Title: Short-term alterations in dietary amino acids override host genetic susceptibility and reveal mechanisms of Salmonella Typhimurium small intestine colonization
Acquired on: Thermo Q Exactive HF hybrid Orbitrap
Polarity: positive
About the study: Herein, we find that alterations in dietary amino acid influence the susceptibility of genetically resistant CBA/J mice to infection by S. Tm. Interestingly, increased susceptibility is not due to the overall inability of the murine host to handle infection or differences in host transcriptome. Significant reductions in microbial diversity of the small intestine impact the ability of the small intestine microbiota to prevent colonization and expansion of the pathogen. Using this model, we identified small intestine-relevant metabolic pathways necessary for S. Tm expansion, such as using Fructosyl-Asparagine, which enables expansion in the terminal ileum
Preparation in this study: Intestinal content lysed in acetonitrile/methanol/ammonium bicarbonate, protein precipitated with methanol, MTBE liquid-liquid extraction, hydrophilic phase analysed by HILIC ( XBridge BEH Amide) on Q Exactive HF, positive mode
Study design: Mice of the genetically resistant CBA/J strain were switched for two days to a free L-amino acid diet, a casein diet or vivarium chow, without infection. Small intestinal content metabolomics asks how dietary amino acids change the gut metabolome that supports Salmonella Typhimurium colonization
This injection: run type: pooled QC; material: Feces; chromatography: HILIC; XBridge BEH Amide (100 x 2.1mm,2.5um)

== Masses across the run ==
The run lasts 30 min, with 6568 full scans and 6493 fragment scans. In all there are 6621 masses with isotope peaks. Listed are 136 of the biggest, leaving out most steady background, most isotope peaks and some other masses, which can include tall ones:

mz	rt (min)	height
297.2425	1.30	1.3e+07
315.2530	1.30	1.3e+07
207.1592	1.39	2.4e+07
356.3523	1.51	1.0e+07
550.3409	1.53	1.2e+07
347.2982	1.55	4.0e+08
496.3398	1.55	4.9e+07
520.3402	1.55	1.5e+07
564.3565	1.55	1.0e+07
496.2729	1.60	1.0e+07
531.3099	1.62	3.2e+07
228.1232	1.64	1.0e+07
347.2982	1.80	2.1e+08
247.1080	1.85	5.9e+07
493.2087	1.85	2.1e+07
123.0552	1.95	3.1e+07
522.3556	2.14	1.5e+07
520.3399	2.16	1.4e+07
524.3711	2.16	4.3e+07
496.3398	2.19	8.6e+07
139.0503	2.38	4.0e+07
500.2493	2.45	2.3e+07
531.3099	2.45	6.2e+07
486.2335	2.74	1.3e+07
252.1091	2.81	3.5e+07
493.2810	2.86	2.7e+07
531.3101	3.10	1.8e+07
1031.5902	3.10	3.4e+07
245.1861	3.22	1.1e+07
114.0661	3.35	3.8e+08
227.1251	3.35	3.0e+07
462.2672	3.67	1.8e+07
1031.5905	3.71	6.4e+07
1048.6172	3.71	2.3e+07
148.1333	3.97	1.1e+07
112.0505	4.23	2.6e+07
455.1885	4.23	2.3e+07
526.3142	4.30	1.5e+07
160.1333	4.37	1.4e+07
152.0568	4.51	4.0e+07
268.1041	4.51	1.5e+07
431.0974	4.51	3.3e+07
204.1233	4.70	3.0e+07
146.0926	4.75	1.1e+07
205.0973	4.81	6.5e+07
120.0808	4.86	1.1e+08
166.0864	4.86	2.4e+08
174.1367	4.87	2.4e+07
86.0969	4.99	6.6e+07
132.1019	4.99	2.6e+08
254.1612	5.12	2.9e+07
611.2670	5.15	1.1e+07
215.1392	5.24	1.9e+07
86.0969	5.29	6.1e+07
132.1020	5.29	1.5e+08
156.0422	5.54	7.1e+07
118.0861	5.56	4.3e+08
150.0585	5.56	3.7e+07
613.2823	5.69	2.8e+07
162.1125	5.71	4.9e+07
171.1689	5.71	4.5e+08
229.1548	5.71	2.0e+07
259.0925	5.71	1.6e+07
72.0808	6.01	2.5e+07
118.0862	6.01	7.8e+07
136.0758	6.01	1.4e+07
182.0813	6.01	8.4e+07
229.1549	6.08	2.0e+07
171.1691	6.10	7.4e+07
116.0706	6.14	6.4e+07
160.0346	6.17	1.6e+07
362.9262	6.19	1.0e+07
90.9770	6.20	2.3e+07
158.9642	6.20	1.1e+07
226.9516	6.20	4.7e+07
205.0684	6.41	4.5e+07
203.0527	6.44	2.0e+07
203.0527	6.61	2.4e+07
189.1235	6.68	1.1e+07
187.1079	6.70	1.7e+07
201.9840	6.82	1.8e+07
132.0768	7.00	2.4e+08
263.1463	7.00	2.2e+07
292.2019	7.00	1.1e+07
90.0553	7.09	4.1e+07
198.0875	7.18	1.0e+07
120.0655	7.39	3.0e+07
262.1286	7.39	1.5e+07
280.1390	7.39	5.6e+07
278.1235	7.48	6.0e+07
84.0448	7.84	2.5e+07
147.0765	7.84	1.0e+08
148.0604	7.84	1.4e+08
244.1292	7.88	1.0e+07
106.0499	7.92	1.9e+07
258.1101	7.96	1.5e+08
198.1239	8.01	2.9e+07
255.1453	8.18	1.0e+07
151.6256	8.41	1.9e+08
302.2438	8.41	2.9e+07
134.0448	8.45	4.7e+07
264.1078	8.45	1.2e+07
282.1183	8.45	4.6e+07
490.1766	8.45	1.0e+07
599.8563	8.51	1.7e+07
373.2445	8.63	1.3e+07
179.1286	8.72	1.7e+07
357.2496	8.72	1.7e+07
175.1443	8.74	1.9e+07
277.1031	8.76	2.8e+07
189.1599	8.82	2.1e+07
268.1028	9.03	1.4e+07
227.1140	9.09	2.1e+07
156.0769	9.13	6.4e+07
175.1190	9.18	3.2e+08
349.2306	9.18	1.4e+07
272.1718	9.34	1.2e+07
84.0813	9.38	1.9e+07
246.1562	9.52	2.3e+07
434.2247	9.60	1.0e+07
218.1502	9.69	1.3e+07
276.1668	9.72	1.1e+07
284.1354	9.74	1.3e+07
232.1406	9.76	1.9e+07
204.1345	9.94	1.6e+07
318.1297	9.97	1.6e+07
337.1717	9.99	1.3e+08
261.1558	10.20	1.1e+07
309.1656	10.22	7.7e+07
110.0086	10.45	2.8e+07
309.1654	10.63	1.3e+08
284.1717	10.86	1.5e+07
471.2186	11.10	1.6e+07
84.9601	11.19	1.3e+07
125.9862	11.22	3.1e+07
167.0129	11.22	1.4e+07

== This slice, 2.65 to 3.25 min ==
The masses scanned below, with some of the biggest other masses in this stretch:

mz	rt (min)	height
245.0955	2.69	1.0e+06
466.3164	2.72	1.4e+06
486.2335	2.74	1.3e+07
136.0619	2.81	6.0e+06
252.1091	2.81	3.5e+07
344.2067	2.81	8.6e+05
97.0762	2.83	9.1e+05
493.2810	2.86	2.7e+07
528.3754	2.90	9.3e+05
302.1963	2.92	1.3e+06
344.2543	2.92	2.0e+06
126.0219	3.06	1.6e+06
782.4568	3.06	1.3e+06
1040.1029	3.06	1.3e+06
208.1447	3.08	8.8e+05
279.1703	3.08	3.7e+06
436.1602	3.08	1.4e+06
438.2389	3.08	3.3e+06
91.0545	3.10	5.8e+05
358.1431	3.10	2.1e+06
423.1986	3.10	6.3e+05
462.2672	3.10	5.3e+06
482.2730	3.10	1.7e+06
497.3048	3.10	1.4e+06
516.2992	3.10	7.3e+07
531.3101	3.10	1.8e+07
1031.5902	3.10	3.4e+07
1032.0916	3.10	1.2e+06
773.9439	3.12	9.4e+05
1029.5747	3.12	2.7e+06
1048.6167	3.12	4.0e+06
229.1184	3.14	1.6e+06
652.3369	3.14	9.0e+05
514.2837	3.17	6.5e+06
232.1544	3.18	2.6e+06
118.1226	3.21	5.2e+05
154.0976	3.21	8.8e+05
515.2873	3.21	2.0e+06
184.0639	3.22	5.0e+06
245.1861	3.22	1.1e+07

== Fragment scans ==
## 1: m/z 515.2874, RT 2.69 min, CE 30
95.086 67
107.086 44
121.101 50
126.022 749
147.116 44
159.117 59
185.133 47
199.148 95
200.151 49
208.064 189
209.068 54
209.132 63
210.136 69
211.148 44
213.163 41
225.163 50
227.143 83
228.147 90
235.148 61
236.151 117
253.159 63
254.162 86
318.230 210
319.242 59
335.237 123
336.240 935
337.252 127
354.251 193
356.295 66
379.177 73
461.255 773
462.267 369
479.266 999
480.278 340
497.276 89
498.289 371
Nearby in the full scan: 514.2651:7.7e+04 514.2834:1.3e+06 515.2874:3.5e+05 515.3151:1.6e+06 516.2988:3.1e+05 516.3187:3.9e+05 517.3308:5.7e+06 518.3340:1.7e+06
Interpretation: Ion formula C26H44NO7S+; adduct and structure open. What was isolated is the M+1 isotope of that ion. The spectrum may be mixed.

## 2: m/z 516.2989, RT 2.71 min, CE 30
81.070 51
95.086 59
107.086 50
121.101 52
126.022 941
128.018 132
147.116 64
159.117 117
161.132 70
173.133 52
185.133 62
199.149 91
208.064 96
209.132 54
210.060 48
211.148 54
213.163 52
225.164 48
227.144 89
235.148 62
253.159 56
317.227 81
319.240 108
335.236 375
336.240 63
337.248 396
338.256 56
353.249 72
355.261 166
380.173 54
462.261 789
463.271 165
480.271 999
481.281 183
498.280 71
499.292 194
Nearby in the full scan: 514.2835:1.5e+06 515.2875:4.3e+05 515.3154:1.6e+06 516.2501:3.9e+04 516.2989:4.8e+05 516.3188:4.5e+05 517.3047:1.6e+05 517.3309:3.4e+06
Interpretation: [M+H]+ of C26H45NO7S; best candidate, uncertain: taurohyocholic acid, CC(CCC(=O)NCCS(=O)(=O)O)C1CCC2C3C(O)C(O)C4CC(O)CCC4(C)C3CCC12C. The spectrum may be mixed.

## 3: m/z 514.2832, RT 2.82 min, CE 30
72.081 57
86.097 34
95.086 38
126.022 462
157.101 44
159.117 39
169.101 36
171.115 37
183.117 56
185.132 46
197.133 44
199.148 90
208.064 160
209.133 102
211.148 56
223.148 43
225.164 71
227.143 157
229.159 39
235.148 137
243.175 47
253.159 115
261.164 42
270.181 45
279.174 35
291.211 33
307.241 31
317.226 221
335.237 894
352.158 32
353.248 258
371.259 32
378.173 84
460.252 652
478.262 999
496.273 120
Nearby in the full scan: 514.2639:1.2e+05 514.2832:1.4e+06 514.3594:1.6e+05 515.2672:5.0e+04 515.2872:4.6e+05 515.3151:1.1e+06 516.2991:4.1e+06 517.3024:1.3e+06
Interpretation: Ion formula C26H44NO7S+; adduct and structure open. Likely class: Steroids and steroid derivatives.
Peaks:
  72.081 C4H10N+
  126.022 C2H8NO3S+
  157.101 C12H13+
  183.117 C14H15+
  185.132 C14H17+
  197.133 C15H17+
  199.148 C15H19+
  208.064 C7H14NO4S+
  209.133 C16H17+
  211.148 C16H19+
  223.148 C17H19+
  225.164 C17H21+
  227.143 C16H19O+
  235.148 C18H19+
  243.175 C17H23O+
  253.159 C18H21O+
  261.164 C20H21+
  317.226 C24H29+
  335.237 C24H31O+
  353.248 C24H33O2+
  460.252 C26H38NO4S+
  478.262 C26H40NO5S+
  496.273 C26H42NO6S+

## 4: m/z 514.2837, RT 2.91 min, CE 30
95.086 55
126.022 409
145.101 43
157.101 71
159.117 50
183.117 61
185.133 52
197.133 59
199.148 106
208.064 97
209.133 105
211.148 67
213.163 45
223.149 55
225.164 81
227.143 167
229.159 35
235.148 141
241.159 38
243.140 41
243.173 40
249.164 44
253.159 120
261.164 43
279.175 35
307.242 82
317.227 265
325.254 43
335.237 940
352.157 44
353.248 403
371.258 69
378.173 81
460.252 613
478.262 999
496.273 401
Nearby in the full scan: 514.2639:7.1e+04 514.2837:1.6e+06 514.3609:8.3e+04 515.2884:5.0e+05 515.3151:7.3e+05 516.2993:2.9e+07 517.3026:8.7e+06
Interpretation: Ion formula C26H44NO7S+; adduct and structure open. Likely class: Steroids and steroid derivatives.
Peaks:
  95.086 C7H11+
  126.022 C2H8NO3S+
  145.101 C11H13+
  157.101 C12H13+
  159.117 C12H15+
  183.117 C14H15+
  185.133 C14H17+
  197.133 C15H17+
  199.148 C15H19+
  208.064 C7H14NO4S+
  209.133 C16H17+
  211.148 C16H19+
  213.163 C16H21+
  223.149 C17H19+
  225.164 C17H21+
  227.143 C16H19O+
  235.148 C18H19+
  249.164 C19H21+
  253.159 C18H21O+
  261.164 C20H21+
  307.242 C23H31+
  317.227 C24H29+
  325.254 C23H33O+
  335.237 C24H31O+
  353.248 C24H33O2+
  371.258 C24H35O3+
  460.252 C26H38NO4S+
  478.262 C26H40NO5S+
  496.273 C26H42NO6S+

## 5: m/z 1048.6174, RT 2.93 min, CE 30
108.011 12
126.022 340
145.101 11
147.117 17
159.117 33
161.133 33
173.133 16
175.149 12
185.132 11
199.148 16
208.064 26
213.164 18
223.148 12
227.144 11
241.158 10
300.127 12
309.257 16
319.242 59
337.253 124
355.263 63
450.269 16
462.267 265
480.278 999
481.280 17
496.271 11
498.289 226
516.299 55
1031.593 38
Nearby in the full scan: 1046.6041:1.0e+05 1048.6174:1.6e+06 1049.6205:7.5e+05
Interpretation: This mass peaks at the same time as that of scan 2, and together they fit one molecule, C26H45NO7S, as [M+H]+ there and [2M+NH4]+ here. The ion is then C52H94N3O14S2+.
Peaks:
  126.022 C2H8NO3S+
  355.263 C24H35O2+
  480.278 C26H42NO5S+
  498.289 C26H44NO6S+
  516.299 C26H46NO7S+

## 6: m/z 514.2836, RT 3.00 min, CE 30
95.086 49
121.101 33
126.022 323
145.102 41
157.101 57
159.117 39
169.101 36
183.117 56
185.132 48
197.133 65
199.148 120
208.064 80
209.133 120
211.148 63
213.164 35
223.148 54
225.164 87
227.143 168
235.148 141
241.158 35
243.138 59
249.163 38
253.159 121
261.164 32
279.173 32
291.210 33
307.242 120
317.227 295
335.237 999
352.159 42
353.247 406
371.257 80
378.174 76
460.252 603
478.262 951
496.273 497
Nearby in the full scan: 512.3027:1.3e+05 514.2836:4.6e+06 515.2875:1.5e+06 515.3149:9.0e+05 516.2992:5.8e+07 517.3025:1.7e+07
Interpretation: Ion formula C26H44NO7S+; adduct and structure open. Likely class: Steroids and steroid derivatives.
Peaks:
  95.086 C7H11+
  126.022 C2H8NO3S+
  145.102 C11H13+
  157.101 C12H13+
  183.117 C14H15+
  185.132 C14H17+
  197.133 C15H17+
  199.148 C15H19+
  208.064 C7H14NO4S+
  209.133 C16H17+
  211.148 C16H19+
  223.148 C17H19+
  225.164 C17H21+
  227.143 C16H19O+
  235.148 C18H19+
  243.138 C16H19O2+
  253.159 C18H21O+
  307.242 C23H31+
  317.227 C24H29+
  335.237 C24H31O+
  352.159 C18H26NO4S+
  353.247 C24H33O2+
  371.257 C24H35O3+
  460.252 C26H38NO4S+
  478.262 C26H40NO5S+
  496.273 C26H42NO6S+

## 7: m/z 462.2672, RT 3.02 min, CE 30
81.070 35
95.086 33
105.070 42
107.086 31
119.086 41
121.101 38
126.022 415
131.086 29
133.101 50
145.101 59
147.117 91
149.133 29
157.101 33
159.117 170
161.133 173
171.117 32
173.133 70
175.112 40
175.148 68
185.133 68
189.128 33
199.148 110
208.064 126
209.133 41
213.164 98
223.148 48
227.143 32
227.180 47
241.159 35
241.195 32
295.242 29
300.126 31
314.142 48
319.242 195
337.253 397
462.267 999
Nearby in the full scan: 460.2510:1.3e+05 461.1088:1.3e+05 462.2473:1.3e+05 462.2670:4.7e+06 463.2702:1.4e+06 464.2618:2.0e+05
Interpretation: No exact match. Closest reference: taurohyocholic acid, CC(CCC(=O)NCCS(=O)(=O)O)C1CCC2C3C(O)C(O)C4CC(O)CCC4(C)C3CCC12C ([M+H-2H2O]+ 480.2778), shifted by -18.0106 (-H2O). That gives C26H40NO4S+. Treat the relationship as a lead only.
Peaks:
  105.070 C8H9+
  119.086 C9H11+
  126.022 C2H8NO3S+
  131.086 C10H11+
  133.101 C10H13+
  145.101 C11H13+
  147.117 C11H15+
  149.133 C11H17+
  157.101 C12H13+
  159.117 C12H15+
  161.133 C12H17+
  171.117 C13H15+
  173.133 C13H17+
  175.112 C12H15O+
  175.148 C13H19+
  185.133 C14H17+
  189.128 C13H17O+
  199.148 C15H19+
  208.064 C7H14NO4S+
  209.133 C16H17+
  213.164 C16H21+
  223.148 C17H19+
  227.143 C16H19O+
  227.180 C17H23+
  241.159 C17H21O+
  241.195 C18H25+
  300.126 C14H22NO4S+
  314.142 C15H24NO4S+
  319.242 C24H31+
  337.253 C24H33O+
  462.267 C26H40NO4S+ (precursor)

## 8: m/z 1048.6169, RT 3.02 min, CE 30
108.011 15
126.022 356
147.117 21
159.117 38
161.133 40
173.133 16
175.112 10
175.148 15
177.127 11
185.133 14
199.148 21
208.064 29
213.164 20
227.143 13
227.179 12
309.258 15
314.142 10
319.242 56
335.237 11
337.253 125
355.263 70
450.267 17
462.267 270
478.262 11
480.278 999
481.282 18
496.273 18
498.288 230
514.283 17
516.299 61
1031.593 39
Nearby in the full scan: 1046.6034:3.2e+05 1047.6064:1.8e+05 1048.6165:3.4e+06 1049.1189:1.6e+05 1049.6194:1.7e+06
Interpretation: This mass peaks at the same time as that of scan 2, and the two masses fit one molecule, C26H45NO7S, as [M+H]+ there and [2M+NH4]+ here. So this ion is probably C52H94N3O14S2+.
Peaks:
  126.022 C2H8NO3S+
  355.263 C24H35O2+
  480.278 C26H42NO5S+
  498.288 C26H44NO6S+
  516.299 C26H46NO7S+

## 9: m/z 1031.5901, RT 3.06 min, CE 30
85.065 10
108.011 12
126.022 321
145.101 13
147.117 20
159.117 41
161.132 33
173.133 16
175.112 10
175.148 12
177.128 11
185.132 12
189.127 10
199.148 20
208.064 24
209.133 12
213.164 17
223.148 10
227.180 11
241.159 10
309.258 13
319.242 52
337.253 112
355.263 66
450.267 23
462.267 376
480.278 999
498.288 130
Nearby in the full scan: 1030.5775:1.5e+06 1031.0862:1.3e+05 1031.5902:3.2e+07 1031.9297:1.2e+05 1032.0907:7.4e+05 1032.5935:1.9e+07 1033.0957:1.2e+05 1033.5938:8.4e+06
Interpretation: This mass peaks at the same time as that of scan 2, and the two masses fit one molecule, C26H45NO7S, as [M+H]+ there and [2M+H]+ here. The ion is then C52H91N2O14S2+.
Peaks:
  126.022 C2H8NO3S+
  159.117 C12H15+
  355.263 C24H35O2+
  462.267 C26H40NO4S+
  480.278 C26H42NO5S+
  498.288 C26H44NO6S+

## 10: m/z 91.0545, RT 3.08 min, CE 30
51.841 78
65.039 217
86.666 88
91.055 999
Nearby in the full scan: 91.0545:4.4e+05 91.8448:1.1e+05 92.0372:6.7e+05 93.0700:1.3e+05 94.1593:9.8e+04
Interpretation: Ion formula C7H7+; adduct and structure open. May be an in-source fragment.
Peaks:
  65.039 C5H5+
  91.055 C7H7+ (precursor)

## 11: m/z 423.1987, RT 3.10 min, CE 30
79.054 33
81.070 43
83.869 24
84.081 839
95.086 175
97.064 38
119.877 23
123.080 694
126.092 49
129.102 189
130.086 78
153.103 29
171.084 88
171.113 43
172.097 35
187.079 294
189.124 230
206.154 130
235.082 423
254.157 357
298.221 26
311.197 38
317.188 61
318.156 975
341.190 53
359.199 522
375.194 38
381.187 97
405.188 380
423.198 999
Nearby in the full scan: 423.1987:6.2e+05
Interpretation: C18H35N2O5S2+; most likely C18H34N2O5S2 as [M+H]+. No structure assigned.
Peaks:
  81.070 C6H9+
  84.081 C5H10N+
  95.086 C7H11+
  123.080 C8H11O+
  126.092 C7H12NO+
  129.102 C6H13N2O+
  130.086 C6H12NO2+
  171.084 C9H15OS+
  171.113 C8H15N2O2+
  187.079 C9H15O2S+
  189.124 C8H17N2O3+
  206.154 C13H20NO+
  235.082 C10H19O2S2+
  254.157 C14H24NOS+
  318.156 C15H28NO2S2+
  341.190 C17H29N2O3S+
  359.199 C17H31N2O4S+
  381.187 C16H33N2O4S2+
  405.188 C18H33N2O4S2+
  423.198 C18H35N2O5S2+ (precursor)

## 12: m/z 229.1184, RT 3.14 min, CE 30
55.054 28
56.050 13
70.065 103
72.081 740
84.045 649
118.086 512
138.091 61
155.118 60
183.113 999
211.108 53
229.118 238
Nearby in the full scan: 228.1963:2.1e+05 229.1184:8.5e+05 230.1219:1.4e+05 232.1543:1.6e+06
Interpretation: Ion formula C10H17N2O4+; adduct and structure open.
Candidates for C10H16N2O4 [M+H]+, with the chance of each:
  0.29 Pyroglutamylvaline, CC(C)C(NC(=O)C1CCC(=O)N1)C(=O)O
  0.07 3-(3,6-dioxo-5-propan-2-ylpiperazin-2-yl)propanoic acid, CC(C)C1NC(=O)C(CCC(=O)O)NC1=O
  0.64 other
Peaks:
  70.065 C4H8N+
  72.081 C4H10N+
  84.045 C4H6NO+
  118.086 C5H12NO2+
  138.091 C8H12NO+
  155.118 C8H15N2O+
  183.113 C9H15N2O2+
  211.108 C10H15N2O3+
  229.118 C10H17N2O4+ (precursor)

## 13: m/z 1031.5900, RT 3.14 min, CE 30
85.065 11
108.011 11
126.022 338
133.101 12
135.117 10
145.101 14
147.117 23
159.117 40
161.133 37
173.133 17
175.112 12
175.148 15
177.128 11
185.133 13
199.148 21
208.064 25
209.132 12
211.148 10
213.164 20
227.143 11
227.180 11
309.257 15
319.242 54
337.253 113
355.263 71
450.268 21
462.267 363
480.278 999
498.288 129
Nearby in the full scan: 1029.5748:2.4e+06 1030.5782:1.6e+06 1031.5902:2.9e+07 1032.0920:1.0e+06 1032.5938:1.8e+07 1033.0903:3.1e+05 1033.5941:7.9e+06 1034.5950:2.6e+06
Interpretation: This mass peaks at the same time as that of scan 2, and the two masses fit one molecule, C26H45NO7S, as [M+H]+ there and [2M+H]+ here. So this ion is probably C52H91N2O14S2+.
Peaks:
  126.022 C2H8NO3S+
  159.117 C12H15+
  355.263 C24H35O2+
  462.267 C26H40NO4S+
  480.278 C26H42NO5S+
  498.288 C26H44NO6S+

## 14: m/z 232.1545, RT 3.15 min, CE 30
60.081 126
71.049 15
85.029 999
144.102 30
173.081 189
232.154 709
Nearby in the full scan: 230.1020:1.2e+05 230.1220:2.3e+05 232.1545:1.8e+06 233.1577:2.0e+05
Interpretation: CAR 4:0, C11H22NO4, [M]+ (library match). (acylcarnitine).
Peaks:
  60.081 C3H10N+
  71.049 C4H7O+
  85.029 C4H5O2+
  144.102 C7H14NO2+
  173.081 C8H13O4+
  232.154 C11H22NO4+ (precursor)

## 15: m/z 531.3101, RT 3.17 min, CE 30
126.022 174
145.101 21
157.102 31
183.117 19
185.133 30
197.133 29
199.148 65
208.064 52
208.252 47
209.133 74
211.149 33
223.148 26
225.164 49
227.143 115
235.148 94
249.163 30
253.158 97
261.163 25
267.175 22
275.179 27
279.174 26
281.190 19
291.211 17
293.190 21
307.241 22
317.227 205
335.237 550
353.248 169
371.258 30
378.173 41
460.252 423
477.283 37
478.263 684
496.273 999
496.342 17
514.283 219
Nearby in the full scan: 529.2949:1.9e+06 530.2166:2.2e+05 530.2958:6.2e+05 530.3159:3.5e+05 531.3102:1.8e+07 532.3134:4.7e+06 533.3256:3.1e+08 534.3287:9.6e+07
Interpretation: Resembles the [M+NH4]+ spectrum of a known compound (CC(CCC(=O)O)C1CCC2C3C(O)CC4CC(NCCS(=O)(=O)O)CCC4(C)C3CC(O)C12C, m/z 533.3255); the precursor differs by -H2. Ion C26H47N2O7S+, neutral C26H43NO7S. The link is tentative.
Peaks:
  126.022 C2H8NO3S+
  145.101 C11H13+
  157.102 C12H13+
  183.117 C14H15+
  185.133 C14H17+
  197.133 C15H17+
  199.148 C15H19+
  209.133 C16H17+
  211.149 C16H19+
  225.164 C17H21+
  227.143 C16H19O+
  307.241 C15H35N2O2S+
  353.248 C24H33O2+
  460.252 C26H38NO4S+
  478.263 C26H40NO5S+
  496.273 C26H42NO6S+
  514.283 C26H44NO7S+

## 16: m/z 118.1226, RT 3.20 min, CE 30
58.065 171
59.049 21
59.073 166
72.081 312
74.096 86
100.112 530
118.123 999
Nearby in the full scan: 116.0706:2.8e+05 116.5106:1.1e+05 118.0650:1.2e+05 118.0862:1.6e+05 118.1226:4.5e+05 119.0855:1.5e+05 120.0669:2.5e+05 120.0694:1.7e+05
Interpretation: [M+H]+ of C6H15NO, probably N,N-Diethylethanolamine, CCN(CC)CCO. Likely class: Organonitrogen compounds.
Candidates for C6H15NO [M+H]+, with the chance of each:
  0.83 N,N-Diethylethanolamine, CCN(CC)CCO
  0.17 other
Peaks:
  58.065 C3H8N+
  59.049 C3H7O+
  72.081 C4H10N+
  74.096 C4H12N+
  100.112 C6H14N+
  118.123 C6H16NO+ (precursor)

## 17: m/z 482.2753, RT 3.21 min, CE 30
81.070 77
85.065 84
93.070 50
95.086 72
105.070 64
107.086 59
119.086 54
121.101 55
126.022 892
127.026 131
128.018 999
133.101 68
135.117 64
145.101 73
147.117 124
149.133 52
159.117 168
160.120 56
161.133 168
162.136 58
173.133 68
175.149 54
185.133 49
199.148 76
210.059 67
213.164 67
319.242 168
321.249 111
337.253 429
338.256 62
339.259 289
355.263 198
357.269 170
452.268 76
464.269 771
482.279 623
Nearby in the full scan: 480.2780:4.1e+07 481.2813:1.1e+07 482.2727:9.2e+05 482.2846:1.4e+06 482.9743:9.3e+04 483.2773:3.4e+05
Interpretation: By mass alone: 173.133 C13H17+, 159.117 C12H15+, 147.117 C11H15+, 145.101 C11H13+, 135.117 C10H15+, 133.101 C10H13+, 121.101 C9H13+, 119.086 C9H11+, 107.086 C8H11+, 105.070 C8H9+, 95.086 C7H11+, 85.065 C5H9O+. No formula scored well. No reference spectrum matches. The spectrum may be mixed.

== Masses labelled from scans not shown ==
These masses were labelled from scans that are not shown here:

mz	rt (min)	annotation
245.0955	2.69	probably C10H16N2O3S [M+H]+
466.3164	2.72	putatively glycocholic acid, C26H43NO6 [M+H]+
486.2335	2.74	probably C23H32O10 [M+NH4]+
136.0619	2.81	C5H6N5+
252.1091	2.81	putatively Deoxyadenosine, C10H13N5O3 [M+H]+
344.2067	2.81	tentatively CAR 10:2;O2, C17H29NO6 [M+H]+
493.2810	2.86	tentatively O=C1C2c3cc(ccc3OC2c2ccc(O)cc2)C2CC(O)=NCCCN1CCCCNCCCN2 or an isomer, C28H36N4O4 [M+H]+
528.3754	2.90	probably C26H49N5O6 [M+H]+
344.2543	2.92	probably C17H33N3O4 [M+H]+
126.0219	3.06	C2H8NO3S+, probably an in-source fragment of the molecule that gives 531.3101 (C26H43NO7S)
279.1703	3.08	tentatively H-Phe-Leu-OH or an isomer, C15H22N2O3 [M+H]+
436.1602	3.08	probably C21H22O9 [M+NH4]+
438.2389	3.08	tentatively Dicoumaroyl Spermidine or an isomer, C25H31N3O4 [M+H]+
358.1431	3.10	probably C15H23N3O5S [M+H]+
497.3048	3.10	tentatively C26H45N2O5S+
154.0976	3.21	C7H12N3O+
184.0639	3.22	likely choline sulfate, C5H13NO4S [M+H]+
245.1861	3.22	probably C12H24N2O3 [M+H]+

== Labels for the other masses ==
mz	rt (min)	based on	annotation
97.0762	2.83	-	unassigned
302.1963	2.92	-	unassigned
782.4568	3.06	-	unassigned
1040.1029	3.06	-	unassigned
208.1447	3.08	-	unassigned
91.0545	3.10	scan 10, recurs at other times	probably C7H7+ (perhaps background, or a peak's tail)
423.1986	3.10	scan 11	probably C18H34N2O5S2 [M+H]+
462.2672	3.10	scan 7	C26H40NO4S+
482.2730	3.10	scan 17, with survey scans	probably an isotope peak of 480.2779
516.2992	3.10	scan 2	tentatively taurohyocholic acid, C26H45NO7S [M+H]+ (the spectrum may be mixed)
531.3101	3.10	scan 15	probably C26H43NO7S [M+NH4]+
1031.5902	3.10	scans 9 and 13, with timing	probably [2M+H]+ of the molecule that gives 516.2992 (tentatively taurohyocholic acid)
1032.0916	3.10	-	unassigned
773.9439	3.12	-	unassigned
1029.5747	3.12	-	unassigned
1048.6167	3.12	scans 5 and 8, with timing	probably [2M+NH4]+ of the molecule that gives 516.2992 (tentatively taurohyocholic acid)
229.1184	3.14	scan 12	C10H17N2O4+
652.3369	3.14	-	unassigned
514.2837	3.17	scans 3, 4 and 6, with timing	probably [M+H]+ of the molecule that gives 531.3101 (C26H43NO7S)
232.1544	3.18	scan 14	putatively CAR 4:0, C11H22NO4 [M]+
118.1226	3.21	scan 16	likely N,N-Diethylethanolamine, C6H15NO [M+H]+, usually a lab contaminant
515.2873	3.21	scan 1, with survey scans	probably an isotope peak of 514.2837

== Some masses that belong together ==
- At 3.10 min, 3 masses probably come from one molecule, tentatively taurohyocholic acid (C26H45NO7S): 516.2992 [M+H]+, 1031.5902 [2M+H]+ and 1048.6167 [2M+NH4]+.
- At 3.10 min, 3 masses probably come from one molecule, C26H43NO7S: 531.3101 [M+NH4]+, 514.2837 [M+H]+ and 126.0219 fragment.